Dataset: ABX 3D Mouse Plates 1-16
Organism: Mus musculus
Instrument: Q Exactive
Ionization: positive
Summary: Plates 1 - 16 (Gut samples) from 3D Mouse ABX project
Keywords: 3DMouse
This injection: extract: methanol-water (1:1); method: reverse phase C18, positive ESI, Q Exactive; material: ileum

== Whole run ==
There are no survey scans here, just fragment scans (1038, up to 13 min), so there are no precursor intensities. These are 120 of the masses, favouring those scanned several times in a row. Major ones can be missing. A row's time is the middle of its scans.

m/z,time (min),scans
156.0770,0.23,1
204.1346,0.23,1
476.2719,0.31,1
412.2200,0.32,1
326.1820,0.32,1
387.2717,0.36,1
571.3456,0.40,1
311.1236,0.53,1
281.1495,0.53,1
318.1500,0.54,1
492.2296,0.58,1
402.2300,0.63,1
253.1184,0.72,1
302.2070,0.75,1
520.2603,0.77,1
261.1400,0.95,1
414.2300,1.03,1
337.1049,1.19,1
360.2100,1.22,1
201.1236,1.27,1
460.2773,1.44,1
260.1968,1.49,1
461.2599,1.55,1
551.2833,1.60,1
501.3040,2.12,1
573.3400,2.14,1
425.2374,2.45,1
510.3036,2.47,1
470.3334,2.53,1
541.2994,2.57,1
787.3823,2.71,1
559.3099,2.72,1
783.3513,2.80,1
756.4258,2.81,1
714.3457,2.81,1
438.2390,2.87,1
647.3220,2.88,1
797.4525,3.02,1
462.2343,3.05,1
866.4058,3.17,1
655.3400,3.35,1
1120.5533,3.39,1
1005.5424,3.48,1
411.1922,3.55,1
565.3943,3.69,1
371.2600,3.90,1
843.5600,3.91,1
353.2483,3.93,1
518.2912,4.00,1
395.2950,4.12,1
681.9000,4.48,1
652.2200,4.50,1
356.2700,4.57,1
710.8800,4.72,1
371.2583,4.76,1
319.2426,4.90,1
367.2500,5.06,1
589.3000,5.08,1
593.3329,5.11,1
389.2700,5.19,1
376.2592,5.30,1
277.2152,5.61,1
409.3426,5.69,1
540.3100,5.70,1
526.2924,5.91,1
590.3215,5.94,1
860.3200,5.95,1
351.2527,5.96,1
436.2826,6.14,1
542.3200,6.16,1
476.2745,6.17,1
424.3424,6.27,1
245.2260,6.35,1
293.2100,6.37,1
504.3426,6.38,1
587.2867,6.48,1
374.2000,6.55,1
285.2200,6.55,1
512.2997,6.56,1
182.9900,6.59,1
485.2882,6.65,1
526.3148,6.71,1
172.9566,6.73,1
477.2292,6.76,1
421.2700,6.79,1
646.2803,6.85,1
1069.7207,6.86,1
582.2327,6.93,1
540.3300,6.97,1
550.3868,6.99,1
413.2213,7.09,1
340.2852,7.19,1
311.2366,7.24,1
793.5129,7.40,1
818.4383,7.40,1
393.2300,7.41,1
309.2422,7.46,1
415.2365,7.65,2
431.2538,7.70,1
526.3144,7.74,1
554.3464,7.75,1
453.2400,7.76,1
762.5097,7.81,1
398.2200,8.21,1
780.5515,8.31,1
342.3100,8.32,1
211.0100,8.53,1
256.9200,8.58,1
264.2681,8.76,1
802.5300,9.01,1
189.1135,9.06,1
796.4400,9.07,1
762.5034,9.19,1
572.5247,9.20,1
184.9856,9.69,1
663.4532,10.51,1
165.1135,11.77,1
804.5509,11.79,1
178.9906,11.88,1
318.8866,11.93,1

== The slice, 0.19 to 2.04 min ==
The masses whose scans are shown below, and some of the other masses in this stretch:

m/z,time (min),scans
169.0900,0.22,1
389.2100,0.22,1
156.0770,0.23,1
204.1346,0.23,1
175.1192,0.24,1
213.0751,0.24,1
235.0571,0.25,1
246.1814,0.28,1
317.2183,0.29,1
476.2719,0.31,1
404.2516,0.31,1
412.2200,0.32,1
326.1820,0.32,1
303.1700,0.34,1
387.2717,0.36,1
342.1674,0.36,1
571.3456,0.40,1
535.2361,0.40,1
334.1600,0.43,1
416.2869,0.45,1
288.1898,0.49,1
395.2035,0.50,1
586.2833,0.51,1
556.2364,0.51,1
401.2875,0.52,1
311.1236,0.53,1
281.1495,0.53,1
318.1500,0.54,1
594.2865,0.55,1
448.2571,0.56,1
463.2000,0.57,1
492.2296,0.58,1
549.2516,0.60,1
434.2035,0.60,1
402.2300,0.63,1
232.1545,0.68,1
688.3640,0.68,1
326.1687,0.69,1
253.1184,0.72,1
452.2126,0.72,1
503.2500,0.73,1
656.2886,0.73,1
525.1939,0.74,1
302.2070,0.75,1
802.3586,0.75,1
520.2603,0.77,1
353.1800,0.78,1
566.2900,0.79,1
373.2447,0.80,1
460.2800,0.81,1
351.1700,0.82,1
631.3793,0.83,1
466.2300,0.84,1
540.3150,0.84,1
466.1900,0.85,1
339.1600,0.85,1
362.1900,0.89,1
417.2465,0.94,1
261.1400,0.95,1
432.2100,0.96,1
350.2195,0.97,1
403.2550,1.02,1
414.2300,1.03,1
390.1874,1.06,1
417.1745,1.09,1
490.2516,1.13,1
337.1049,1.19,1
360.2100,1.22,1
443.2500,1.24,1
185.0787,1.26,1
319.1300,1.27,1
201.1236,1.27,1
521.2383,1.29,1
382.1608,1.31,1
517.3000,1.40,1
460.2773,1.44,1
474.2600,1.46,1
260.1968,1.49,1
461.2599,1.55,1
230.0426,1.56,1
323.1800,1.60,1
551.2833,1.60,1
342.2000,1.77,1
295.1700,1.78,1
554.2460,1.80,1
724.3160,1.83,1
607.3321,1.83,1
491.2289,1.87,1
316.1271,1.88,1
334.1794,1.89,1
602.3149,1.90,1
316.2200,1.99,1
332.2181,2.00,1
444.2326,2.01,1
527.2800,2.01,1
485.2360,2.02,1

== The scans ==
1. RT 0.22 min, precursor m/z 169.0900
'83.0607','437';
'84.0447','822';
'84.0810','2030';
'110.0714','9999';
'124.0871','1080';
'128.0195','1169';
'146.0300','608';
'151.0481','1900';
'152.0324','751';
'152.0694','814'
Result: Formula: undetermined. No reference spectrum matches.

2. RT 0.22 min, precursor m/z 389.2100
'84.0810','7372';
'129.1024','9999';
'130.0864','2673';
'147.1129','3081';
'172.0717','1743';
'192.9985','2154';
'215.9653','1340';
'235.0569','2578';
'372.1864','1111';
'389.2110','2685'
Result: Fragments with one fitting formula: 172.0717 C6H10N3O3+, 147.1129 C6H15N2O2+, 130.0864 C6H12NO2+, 129.1024 C6H13N2O+, 84.0810 C5H10N+. Formula: undetermined. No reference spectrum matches.

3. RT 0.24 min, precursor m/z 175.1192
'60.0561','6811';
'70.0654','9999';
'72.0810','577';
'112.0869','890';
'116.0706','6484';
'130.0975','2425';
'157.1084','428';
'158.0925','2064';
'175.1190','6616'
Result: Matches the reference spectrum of Arginine. Formula C6H14N4O2, ion [M+H]+, structure NC(CCCNC(=N)N)C(=O)O.
Peaks:
  70.0654 C4H8N+
  72.0810 C4H10N+
  112.0869 C5H10N3+ (loss of CH5NO2)
  116.0706 C5H10NO2+ from *CCCC(N)C(=O)O
  130.0975 C5H12N3O+ (loss of CH3NO)
  157.1084 C6H13N4O+ (loss of H2O)
  158.0925 C6H12N3O2+ (loss of NH3)
  175.1190 C6H15N4O2+ (precursor)

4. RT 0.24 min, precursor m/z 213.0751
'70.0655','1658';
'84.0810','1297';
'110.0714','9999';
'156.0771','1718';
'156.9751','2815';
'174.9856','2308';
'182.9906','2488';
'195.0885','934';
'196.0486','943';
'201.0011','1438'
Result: Elutes with scan 3, and together they fit one molecule, C6H14N4O2, as [M+H]+ there and [M+K]+ here. [M+K]+ of C6H14N4O2; a weak lead is Arginine, NC(N)=NCCCC(N)C(=O)O or something close to it. (p = 0.57).
Structure candidates for C6H14N4O2 [M+K]+, most likely first:
  Arginine, NC(N)=NCCCC(N)C(=O)O (0.33)
  something else (0.67)
Peaks:
  70.0655 C4H8N+
  84.0810 C5H10N+
  110.0714 C5H8N3+
  156.0771 C6H10N3O2+
  196.0486 C6H11KN3O2+ (loss of NH3)

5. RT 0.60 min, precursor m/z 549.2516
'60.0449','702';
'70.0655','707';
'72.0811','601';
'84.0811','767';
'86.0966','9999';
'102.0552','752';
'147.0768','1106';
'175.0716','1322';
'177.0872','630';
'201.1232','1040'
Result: Likely formula C21H36N6O11 ([M+H]+, ion C21H37N6O11+). (p = 0.96).
Peaks:
  60.0449 C2H6NO+
  70.0655 C4H8N+
  72.0811 C4H10N+
  84.0811 C5H10N+
  86.0966 C5H12N+
  102.0552 C4H8NO2+
  147.0768 C5H11N2O3+
  175.0716 C6H11N2O4+
  177.0872 C6H13N2O4+
  201.1232 C9H17N2O3+

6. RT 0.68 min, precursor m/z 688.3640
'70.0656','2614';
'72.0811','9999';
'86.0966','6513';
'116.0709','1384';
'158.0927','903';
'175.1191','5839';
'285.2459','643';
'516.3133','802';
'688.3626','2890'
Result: Best ion formula, uncertain: C28H50N9O11+. (p = 0.64).
Peaks:
  70.0656 C4H8N+
  72.0811 C4H10N+
  86.0966 C5H12N+
  116.0709 C5H10NO2+
  158.0927 C6H12N3O2+
  175.1191 C6H15N4O2+
  688.3626 C28H50N9O11+ (precursor)

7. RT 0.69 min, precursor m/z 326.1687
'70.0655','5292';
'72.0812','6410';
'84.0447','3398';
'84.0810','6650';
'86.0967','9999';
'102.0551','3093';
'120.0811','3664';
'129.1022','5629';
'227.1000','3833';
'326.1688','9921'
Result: Likely formula C13H25N3O5 ([M+Na]+, ion C13H25N3NaO5+). A better scan would help confirm this. (p = 0.88).
Peaks:
  70.0655 C4H8N+
  72.0812 C4H10N+
  84.0447 C4H6NO+
  84.0810 C5H10N+
  86.0967 C5H12N+
  102.0551 C4H8NO2+
  120.0811 C8H10N+
  129.1022 C6H13N2O+
  227.1000 C8H16N2NaO4+ (loss of C5H9NO)
  326.1688 C13H25N3NaO5+ (precursor)

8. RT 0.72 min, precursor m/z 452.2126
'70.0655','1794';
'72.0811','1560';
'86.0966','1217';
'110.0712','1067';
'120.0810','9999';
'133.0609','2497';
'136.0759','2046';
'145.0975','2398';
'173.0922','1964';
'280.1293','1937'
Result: Best ion formula, uncertain: C20H30N5O7+. This ion alone may not settle the call. (p = 0.68).
Peaks:
  70.0655 C4H8N+
  72.0811 C4H10N+
  86.0966 C5H12N+
  110.0712 C5H8N3+
  120.0810 C8H10N+
  133.0609 C4H9N2O3+
  136.0759 C8H10NO+
  145.0975 C6H13N2O2+
  173.0922 C7H13N2O3+
  280.1293 C13H18N3O4+

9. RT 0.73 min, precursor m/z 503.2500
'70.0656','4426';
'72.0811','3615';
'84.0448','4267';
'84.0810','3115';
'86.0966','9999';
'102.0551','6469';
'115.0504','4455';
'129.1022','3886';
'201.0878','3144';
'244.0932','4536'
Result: Fragments with one fitting formula: 115.0504 C4H7N2O2+, 102.0551 C4H8NO2+, 86.0966 C5H12N+, 84.0810 C5H10N+, 84.0448 C4H6NO+, 72.0811 C4H10N+, 70.0656 C4H8N+. Tentative formulas, best first: C25H35N4O7+ 0.10. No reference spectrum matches.

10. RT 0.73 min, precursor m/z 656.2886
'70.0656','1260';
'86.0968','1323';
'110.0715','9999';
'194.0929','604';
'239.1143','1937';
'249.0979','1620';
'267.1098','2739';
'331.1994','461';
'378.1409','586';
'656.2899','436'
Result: Likely formula C27H41N7O12 ([M+H]+, ion C27H42N7O12+). (p = 0.93).
Structure candidates for C27H41N7O12 [M+H]+, most likely first:
  CC(C)CC(NC(=O)C(CCC(=O)O)NC(=O)C(CCC(=O)O)NC(=O)C(CCC(=O)O)NC(=O)C(N)Cc1cnc[nH]1)C(=O)O (in silico) (0.05)
  CCC(C)C(NC(=O)C(CCC(=O)O)NC(=O)C(CCC(=O)O)NC(=O)C(CCC(=O)O)NC(=O)C(N)Cc1cnc[nH]1)C(=O)O (in silico) (0.05)
  something else (0.90)
Peaks:
  70.0656 C4H8N+
  86.0968 C5H12N+
  110.0715 C5H8N3+
  194.0929 C9H12N3O2+
  239.1143 C10H15N4O3+
  267.1098 C11H15N4O4+
  656.2899 C27H42N7O12+ (precursor)

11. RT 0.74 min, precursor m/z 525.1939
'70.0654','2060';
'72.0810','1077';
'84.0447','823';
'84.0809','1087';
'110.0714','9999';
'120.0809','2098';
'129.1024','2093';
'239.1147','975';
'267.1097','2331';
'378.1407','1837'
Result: Fragments with one fitting formula: 129.1024 C6H13N2O+, 120.0809 C8H10N+, 110.0714 C5H8N3+, 84.0809 C5H10N+, 84.0447 C4H6NO+, 72.0810 C4H10N+, 70.0654 C4H8N+. Tentative formulas, best first: C21H29N6O10+ 0.09. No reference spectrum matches.

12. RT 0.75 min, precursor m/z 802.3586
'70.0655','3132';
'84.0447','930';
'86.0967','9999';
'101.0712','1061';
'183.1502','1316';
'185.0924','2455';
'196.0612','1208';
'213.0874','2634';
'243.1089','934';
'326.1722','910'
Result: Likely formula C32H51N9O15 ([M+H]+, ion C32H52N9O15+). (p = 0.76).
Structure candidates for C32H51N9O15 [M+H]+, most likely first:
  CCC(C)C(NC(=O)C1CCCN1C(=O)C(N)CC(=O)O)C(=O)NC(CCC(N)=O)C(=O)NC(CC(N)=O)C(=O)NC(C(=O)NC(CC(=O)O)C(=O)O)C(C)O (in silico) (0.17)
  something else (0.83)
Peaks:
  70.0655 C4H8N+
  84.0447 C4H6NO+
  86.0967 C5H12N+
  101.0712 C4H9N2O+
  183.1502 C10H19N2O+
  185.0924 C8H13N2O3+
  213.0874 C9H13N2O4+

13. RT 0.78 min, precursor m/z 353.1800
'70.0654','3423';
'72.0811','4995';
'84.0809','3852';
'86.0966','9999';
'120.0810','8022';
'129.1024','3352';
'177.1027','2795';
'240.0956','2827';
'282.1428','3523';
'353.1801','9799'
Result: Likely formula C14H26N4O5 ([M+Na]+, ion C14H26N4NaO5+). This ion alone may not settle the call. (p = 0.86).
Peaks:
  70.0654 C4H8N+
  72.0811 C4H10N+
  84.0809 C5H10N+
  86.0966 C5H12N+
  120.0810 C8H10N+
  129.1024 C6H13N2O+
  177.1027 C10H13N2O+
  240.0956 C8H15N3NaO4+
  282.1428 C11H21N3NaO4+ (loss of C3H5NO)
  353.1801 C14H26N4NaO5+ (precursor)

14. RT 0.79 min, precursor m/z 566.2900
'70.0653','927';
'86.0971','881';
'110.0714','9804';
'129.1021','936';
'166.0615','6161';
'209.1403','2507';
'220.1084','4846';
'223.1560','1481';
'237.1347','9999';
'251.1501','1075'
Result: Best ion formula, uncertain: C25H40N7O8+. (p = 0.75).
Peaks:
  70.0653 C4H8N+
  86.0971 C5H12N+
  110.0714 C5H8N3+
  129.1021 C6H13N2O+
  166.0615 C7H8N3O2+
  209.1403 C10H17N4O+
  220.1084 C11H14N3O2+
  223.1560 C11H19N4O+

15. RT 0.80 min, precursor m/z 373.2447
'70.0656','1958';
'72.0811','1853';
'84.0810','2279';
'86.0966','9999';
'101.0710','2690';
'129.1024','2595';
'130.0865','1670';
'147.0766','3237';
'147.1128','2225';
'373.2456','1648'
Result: [M+H]+ of C17H32N4O5; a weak lead is Ile-Ile-Gln, CCC(C)C(N)C(=O)NC(C(=O)NC(CCC(N)=O)C(=O)O)C(C)CC or something close to it. (p = 0.52).
Structure candidates for C17H32N4O5 [M+H]+, most likely first:
  Ile-Ile-Gln, CCC(C)C(N)C(=O)NC(C(=O)NC(CCC(N)=O)C(=O)O)C(C)CC (0.16)
  Ile-Leu-Gln, CCC(C)C(N)C(=O)NC(CC(C)C)C(=O)NC(CCC(N)=O)C(=O)O (0.05)
  Leu-Ile-Gln, CCC(C)C(NC(=O)C(N)CC(C)C)C(=O)NC(CCC(N)=O)C(=O)O (0.04)
  Leu-Leu-Gln, CC(C)CC(N)C(=O)NC(CC(C)C)C(=O)NC(CCC(N)=O)C(=O)O (0.04)
  something else (0.71)
Peaks:
  70.0656 C4H8N+
  72.0811 C4H10N+
  84.0810 C5H10N+
  86.0966 C5H12N+
  101.0710 C4H9N2O+
  129.1024 C6H13N2O+
  130.0865 C6H12NO2+
  147.0766 C5H11N2O3+
  147.1128 C6H15N2O2+
  373.2456 C17H33N4O5+ (precursor)

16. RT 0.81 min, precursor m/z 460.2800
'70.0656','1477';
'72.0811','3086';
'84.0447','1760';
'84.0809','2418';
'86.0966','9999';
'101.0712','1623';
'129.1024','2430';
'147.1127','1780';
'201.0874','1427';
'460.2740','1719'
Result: Best ion formula, uncertain: C21H44NNaO6P+. The call may need more than this one scan. (p = 0.58).
Peaks:
  70.0656 C4H8N+
  72.0811 C4H10N+
  84.0447 C4H6NO+
  84.0809 C5H10N+
  86.0966 C5H12N+

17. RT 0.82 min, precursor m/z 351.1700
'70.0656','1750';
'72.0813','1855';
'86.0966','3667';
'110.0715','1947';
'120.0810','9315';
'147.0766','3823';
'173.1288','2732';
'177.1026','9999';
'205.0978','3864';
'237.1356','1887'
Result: Tentative formulas, best first: C21H23N2O3+ 0.87. The first would be C21H22N2O3 as [M+H]+. Assuming C21H23N2O3+: fragment formulas: 205.0978 C11H13N2O2+, 177.1026 C10H13N2O+, 147.0766 C5H11N2O3+, 120.0810 C8H10N+, 86.0966 C5H12N+, 72.0813 C4H10N+, 70.0656 C4H8N+. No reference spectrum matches.

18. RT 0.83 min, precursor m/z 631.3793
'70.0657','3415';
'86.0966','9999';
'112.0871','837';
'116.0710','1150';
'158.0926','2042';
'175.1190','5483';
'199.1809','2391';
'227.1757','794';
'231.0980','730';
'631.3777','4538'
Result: Likely formula C27H50N8O9 ([M+H]+, ion C27H51N8O9+). (p = 0.85). Likely class: Polypeptides.
Peaks:
  70.0657 C4H8N+
  86.0966 C5H12N+
  112.0871 C5H10N3+
  116.0710 C5H10NO2+
  158.0926 C6H12N3O2+
  175.1190 C6H15N4O2+
  199.1809 C11H23N2O+
  227.1757 C12H23N2O2+
  631.3777 C27H51N8O9+ (precursor)

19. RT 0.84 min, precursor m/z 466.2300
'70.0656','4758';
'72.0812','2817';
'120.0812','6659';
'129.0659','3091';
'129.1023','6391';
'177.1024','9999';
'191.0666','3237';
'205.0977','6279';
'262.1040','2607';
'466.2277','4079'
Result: Fragments with one fitting formula: 129.0659 C5H9N2O2+, 120.0812 C8H10N+, 72.0812 C4H10N+, 70.0656 C4H8N+. Tentative formulas, best first: C21H32N5O7+ 0.17. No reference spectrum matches.

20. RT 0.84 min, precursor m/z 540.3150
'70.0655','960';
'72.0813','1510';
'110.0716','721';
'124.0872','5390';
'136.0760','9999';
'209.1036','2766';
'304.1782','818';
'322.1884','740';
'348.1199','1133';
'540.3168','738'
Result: Fragments with one fitting formula: 136.0760 C8H10NO+, 72.0813 C4H10N+, 70.0655 C4H8N+. Formula: undetermined. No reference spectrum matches.

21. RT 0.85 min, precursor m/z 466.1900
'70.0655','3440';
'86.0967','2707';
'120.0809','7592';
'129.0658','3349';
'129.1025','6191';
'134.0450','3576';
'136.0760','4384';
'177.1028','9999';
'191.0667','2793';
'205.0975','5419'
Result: Fragments with one fitting formula: 136.0760 C8H10NO+, 129.1025 C6H13N2O+, 129.0658 C5H9N2O2+, 120.0809 C8H10N+, 86.0967 C5H12N+, 70.0655 C4H8N+. Formula: undetermined. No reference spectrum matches.

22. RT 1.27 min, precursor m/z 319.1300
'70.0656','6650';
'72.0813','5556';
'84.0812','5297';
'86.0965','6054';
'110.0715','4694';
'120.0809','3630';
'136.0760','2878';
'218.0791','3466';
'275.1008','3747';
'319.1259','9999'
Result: Fragments with one fitting formula: 136.0760 C8H10NO+, 120.0809 C8H10N+, 86.0965 C5H12N+, 84.0812 C5H10N+, 72.0813 C4H10N+, 70.0656 C4H8N+. Formula: undetermined. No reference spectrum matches.

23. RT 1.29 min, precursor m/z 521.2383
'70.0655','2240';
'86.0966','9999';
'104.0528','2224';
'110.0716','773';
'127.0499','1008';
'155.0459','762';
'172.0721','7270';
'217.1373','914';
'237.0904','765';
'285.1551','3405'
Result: Likely formula C20H36N6O8S ([M+H]+, ion C20H37N6O8S+). (p = 0.95).
Peaks:
  70.0655 C4H8N+
  86.0966 C5H12N+
  104.0528 C4H10NS+
  110.0716 C5H8N3+
  127.0499 C5H7N2O2+
  155.0459 C6H7N2O3+
  172.0721 C6H10N3O3+
  217.1373 C10H21N2OS+

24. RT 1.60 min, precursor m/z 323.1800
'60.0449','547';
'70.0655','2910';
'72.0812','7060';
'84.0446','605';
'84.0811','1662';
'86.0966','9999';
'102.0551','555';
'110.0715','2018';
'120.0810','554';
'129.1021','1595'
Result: Fragments with one fitting formula: 120.0810 C8H10N+, 102.0551 C4H8NO2+, 86.0966 C5H12N+, 84.0811 C5H10N+, 84.0446 C4H6NO+, 72.0812 C4H10N+, 70.0655 C4H8N+, 60.0449 C2H6NO+. Tentative formulas, best first: C13H27N2O7+ 0.11. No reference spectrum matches.

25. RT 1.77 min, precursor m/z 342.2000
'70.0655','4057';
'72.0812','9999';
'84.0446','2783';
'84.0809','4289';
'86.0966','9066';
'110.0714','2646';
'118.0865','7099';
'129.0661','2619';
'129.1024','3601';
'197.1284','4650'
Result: Best ion formula, uncertain: C14H29N3NaO5+. This ion alone may not settle the call. (p = 0.85).
Peaks:
  70.0655 C4H8N+
  72.0812 C4H10N+
  84.0446 C4H6NO+
  84.0809 C5H10N+
  86.0966 C5H12N+
  110.0714 C5H8N3+
  118.0865 C5H12NO2+
  129.0661 C5H9N2O2+
  129.1024 C6H13N2O+
  197.1284 C10H17N2O2+

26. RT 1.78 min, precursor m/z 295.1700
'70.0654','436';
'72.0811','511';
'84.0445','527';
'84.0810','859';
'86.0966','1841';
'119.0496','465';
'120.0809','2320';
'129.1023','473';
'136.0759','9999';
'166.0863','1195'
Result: Fragments with one fitting formula: 120.0809 C8H10N+, 86.0966 C5H12N+, 84.0810 C5H10N+, 84.0445 C4H6NO+, 72.0811 C4H10N+. Formula: undetermined. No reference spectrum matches.

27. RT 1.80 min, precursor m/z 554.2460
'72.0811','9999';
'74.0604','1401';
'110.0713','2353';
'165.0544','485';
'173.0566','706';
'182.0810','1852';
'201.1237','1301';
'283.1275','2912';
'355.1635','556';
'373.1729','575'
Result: Fragments with one fitting formula: 110.0713 C5H8N3+, 74.0604 C3H8NO+, 72.0811 C4H10N+. Formula: undetermined. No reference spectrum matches.

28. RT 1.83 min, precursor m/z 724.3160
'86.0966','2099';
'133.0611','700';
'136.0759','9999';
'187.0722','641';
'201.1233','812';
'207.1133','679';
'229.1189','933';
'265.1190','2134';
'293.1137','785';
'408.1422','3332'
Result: Likely formula C31H45N7O13 ([M+H]+, ion C31H46N7O13+). (p = 0.96).
Peaks:
  86.0966 C5H12N+
  133.0611 C4H9N2O3+
  136.0759 C8H10NO+
  201.1233 C9H17N2O3+
  207.1133 C11H15N2O2+

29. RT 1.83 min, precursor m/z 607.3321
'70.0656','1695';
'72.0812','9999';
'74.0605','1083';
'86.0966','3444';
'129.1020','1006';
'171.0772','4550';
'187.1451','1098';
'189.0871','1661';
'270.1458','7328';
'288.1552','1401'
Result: Likely formula C25H46N6O11 ([M+H]+, ion C25H47N6O11+). (p = 0.89).
Peaks:
  70.0656 C4H8N+
  72.0812 C4H10N+
  74.0605 C3H8NO+
  86.0966 C5H12N+
  129.1020 C6H13N2O+
  171.0772 C7H11N2O3+
  187.1451 C9H19N2O2+
  189.0871 C7H13N2O4+
  270.1458 C12H20N3O4+
  288.1552 C12H22N3O5+

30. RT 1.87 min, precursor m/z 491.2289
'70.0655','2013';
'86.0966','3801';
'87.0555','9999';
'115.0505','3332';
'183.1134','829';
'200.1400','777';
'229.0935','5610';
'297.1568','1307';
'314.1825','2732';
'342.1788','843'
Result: Best ion formula, uncertain: C19H35N6O7S+. (p = 0.77).
Peaks:
  70.0655 C4H8N+
  86.0966 C5H12N+
  87.0555 C3H7N2O+
  115.0505 C4H7N2O2+
  183.1134 C9H15N2O2+
  200.1400 C9H18N3O2+
  229.0935 C8H13N4O4+
  297.1568 C13H21N4O4+
  314.1825 C13H24N5O4+

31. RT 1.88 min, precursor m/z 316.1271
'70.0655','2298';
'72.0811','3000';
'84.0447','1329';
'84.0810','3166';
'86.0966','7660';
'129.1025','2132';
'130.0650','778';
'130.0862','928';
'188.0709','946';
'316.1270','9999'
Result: Fragments with one fitting formula: 130.0650 C9H8N+, 129.1025 C6H13N2O+, 86.0966 C5H12N+, 84.0810 C5H10N+, 84.0447 C4H6NO+, 72.0811 C4H10N+, 70.0655 C4H8N+. Formula: undetermined. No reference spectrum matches.

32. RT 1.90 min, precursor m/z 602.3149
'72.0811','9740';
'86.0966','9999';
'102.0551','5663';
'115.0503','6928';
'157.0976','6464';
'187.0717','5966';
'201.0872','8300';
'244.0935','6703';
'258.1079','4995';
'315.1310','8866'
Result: Likely formula C25H43N7O10 ([M+H]+, ion C25H44N7O10+). (p = 0.98).
Peaks:
  72.0811 C4H10N+
  86.0966 C5H12N+
  102.0551 C4H8NO2+
  115.0503 C4H7N2O2+
  157.0976 C7H13N2O2+
  187.0717 C7H11N2O4+
  201.0872 C8H13N2O4+
  258.1079 C10H16N3O5+
  315.1310 C12H19N4O6+

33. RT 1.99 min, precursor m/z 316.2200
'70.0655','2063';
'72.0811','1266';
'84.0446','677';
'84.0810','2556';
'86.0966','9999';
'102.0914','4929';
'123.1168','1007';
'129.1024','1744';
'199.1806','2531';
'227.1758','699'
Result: Fragments with one fitting formula: 102.0914 C5H12NO+, 86.0966 C5H12N+, 84.0810 C5H10N+, 84.0446 C4H6NO+, 72.0811 C4H10N+, 70.0655 C4H8N+. Formula: undetermined. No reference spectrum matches.

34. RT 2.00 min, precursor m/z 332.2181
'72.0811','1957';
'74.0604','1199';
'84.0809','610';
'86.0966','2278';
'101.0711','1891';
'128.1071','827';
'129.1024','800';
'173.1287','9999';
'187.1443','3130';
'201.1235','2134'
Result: Likely formula C15H29N3O5 ([M+H]+, ion C15H30N3O5+). (p = 0.98).
Structure candidates for C15H29N3O5 [M+H]+, most likely first:
  Thr-Val-Leu, CC(C)CC(NC(=O)C(NC(=O)C(N)C(C)O)C(C)C)C(=O)O (0.20)
  Thr-Val-Ile, CCC(C)C(NC(=O)C(NC(=O)C(N)C(C)O)C(C)C)C(=O)O (0.14)
  something else (0.66)
Peaks:
  72.0811 C4H10N+
  74.0604 C3H8NO+
  84.0809 C5H10N+
  86.0966 C5H12N+
  101.0711 C4H9N2O+
  128.1071 C7H14NO+
  129.1024 C6H13N2O+
  173.1287 C8H17N2O2+
  187.1443 C9H19N2O2+
  201.1235 C9H17N2O3+

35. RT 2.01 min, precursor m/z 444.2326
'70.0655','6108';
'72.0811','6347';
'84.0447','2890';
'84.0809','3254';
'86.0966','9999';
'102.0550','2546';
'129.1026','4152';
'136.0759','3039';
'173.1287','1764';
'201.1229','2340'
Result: Best ion formula, uncertain: C20H34N3O8+. This ion alone may not settle the call. (p = 0.69).
Peaks:
  70.0655 C4H8N+
  72.0811 C4H10N+
  84.0447 C4H6NO+
  84.0809 C5H10N+
  86.0966 C5H12N+
  102.0550 C4H8NO2+
  129.1026 C6H13N2O+
  136.0759 C8H10NO+
  173.1287 C8H17N2O2+
  201.1229 C9H17N2O3+

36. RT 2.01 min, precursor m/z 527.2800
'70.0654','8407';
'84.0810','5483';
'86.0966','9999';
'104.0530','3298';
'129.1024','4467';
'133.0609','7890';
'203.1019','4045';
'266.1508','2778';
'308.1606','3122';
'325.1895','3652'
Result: Best ion formula, uncertain: C23H39N6O8+. A better scan would help confirm this. (p = 0.71).
Peaks:
  70.0654 C4H8N+
  84.0810 C5H10N+
  86.0966 C5H12N+
  129.1024 C6H13N2O+
  133.0609 C4H9N2O3+
  266.1508 C13H20N3O3+
  308.1606 C15H22N3O4+
  325.1895 C17H27NO5+•

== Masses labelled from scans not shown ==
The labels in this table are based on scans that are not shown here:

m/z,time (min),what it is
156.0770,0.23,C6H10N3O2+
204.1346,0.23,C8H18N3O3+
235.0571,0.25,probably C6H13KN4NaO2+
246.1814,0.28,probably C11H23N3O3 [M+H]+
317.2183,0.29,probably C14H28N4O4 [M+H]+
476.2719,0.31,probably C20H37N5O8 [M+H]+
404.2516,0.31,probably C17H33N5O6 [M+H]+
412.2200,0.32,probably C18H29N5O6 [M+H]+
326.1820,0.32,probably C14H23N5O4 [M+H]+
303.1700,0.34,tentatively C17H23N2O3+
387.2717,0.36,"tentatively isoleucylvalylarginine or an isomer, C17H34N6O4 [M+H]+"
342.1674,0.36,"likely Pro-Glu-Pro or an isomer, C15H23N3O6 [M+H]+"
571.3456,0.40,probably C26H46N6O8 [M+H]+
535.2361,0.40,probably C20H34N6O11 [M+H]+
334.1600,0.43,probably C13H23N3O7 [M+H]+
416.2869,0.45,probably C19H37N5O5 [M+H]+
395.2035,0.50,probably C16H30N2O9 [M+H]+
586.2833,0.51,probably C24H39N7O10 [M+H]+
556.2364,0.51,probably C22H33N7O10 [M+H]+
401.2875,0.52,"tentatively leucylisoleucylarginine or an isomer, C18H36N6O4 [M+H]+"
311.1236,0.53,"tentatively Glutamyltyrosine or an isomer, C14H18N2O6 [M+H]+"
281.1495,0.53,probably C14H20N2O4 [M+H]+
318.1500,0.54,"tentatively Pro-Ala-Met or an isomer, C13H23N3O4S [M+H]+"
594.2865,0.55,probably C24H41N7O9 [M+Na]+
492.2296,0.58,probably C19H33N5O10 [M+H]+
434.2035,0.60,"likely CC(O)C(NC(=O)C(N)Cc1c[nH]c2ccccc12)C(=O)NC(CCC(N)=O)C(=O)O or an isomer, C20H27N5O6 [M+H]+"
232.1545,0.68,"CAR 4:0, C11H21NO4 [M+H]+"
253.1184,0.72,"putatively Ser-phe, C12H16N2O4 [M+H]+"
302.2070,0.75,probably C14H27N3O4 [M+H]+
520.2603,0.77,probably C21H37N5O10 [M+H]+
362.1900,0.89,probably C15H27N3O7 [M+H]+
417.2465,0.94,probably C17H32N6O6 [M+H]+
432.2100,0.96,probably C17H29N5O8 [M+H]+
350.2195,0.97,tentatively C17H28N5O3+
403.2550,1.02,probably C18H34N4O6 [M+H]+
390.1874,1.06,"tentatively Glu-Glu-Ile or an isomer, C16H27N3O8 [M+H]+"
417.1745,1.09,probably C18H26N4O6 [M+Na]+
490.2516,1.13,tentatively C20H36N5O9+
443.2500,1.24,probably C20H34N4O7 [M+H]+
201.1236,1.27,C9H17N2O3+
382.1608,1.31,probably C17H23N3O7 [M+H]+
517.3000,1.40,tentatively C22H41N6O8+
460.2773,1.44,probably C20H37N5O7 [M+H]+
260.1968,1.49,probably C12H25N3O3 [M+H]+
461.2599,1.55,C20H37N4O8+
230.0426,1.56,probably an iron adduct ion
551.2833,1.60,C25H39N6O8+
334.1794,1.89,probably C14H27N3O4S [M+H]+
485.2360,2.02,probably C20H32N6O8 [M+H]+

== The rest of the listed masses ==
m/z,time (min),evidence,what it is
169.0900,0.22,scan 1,unlabelled
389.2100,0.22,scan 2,unlabelled
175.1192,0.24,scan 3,"putatively Arginine, C6H14N4O2 [M+H]+"
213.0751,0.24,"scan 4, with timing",probably [M+K]+ of the molecule that gives 175.1192 (putatively Arginine)
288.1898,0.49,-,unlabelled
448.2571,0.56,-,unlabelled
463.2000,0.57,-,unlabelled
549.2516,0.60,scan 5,probably C21H36N6O11 [M+H]+
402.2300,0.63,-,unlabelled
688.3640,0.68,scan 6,tentatively C28H50N9O11+
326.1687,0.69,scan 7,probably C13H25N3O5 [M+Na]+
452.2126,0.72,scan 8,tentatively C20H30N5O7+
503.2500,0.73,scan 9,unlabelled
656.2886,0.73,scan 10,probably C27H41N7O12 [M+H]+
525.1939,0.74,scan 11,unlabelled
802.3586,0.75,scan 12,probably C32H51N9O15 [M+H]+
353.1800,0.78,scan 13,probably C14H26N4O5 [M+Na]+
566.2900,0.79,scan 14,tentatively C25H40N7O8+
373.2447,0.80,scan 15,"tentatively Ile-Ile-Gln or an isomer, C17H32N4O5 [M+H]+"
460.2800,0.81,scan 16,tentatively C21H44NNaO6P+
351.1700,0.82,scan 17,unlabelled
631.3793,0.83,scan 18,probably C27H50N8O9 [M+H]+
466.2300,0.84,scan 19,unlabelled
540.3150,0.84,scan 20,unlabelled
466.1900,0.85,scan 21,unlabelled
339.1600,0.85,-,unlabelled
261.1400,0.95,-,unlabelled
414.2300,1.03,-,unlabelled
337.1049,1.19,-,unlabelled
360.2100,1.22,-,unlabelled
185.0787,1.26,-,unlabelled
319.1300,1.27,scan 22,unlabelled
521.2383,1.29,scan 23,probably C20H36N6O8S [M+H]+
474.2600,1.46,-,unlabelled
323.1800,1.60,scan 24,unlabelled
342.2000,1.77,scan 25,tentatively C14H29N3NaO5+
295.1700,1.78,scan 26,unlabelled
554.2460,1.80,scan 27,unlabelled
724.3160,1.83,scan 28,probably C31H45N7O13 [M+H]+
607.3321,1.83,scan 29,probably C25H46N6O11 [M+H]+
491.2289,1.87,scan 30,tentatively C19H35N6O7S+
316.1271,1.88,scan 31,unlabelled
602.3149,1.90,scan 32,probably C25H43N7O10 [M+H]+
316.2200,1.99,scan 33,unlabelled
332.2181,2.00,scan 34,probably C15H29N3O5 [M+H]+
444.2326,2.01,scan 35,tentatively C20H34N3O8+
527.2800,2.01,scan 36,tentatively C23H39N6O8+

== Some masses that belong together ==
- At 0.24 min, 2 masses probably come from one molecule, putatively Arginine (C6H14N4O2): 175.1192 [M+H]+ and 213.0751 [M+K]+.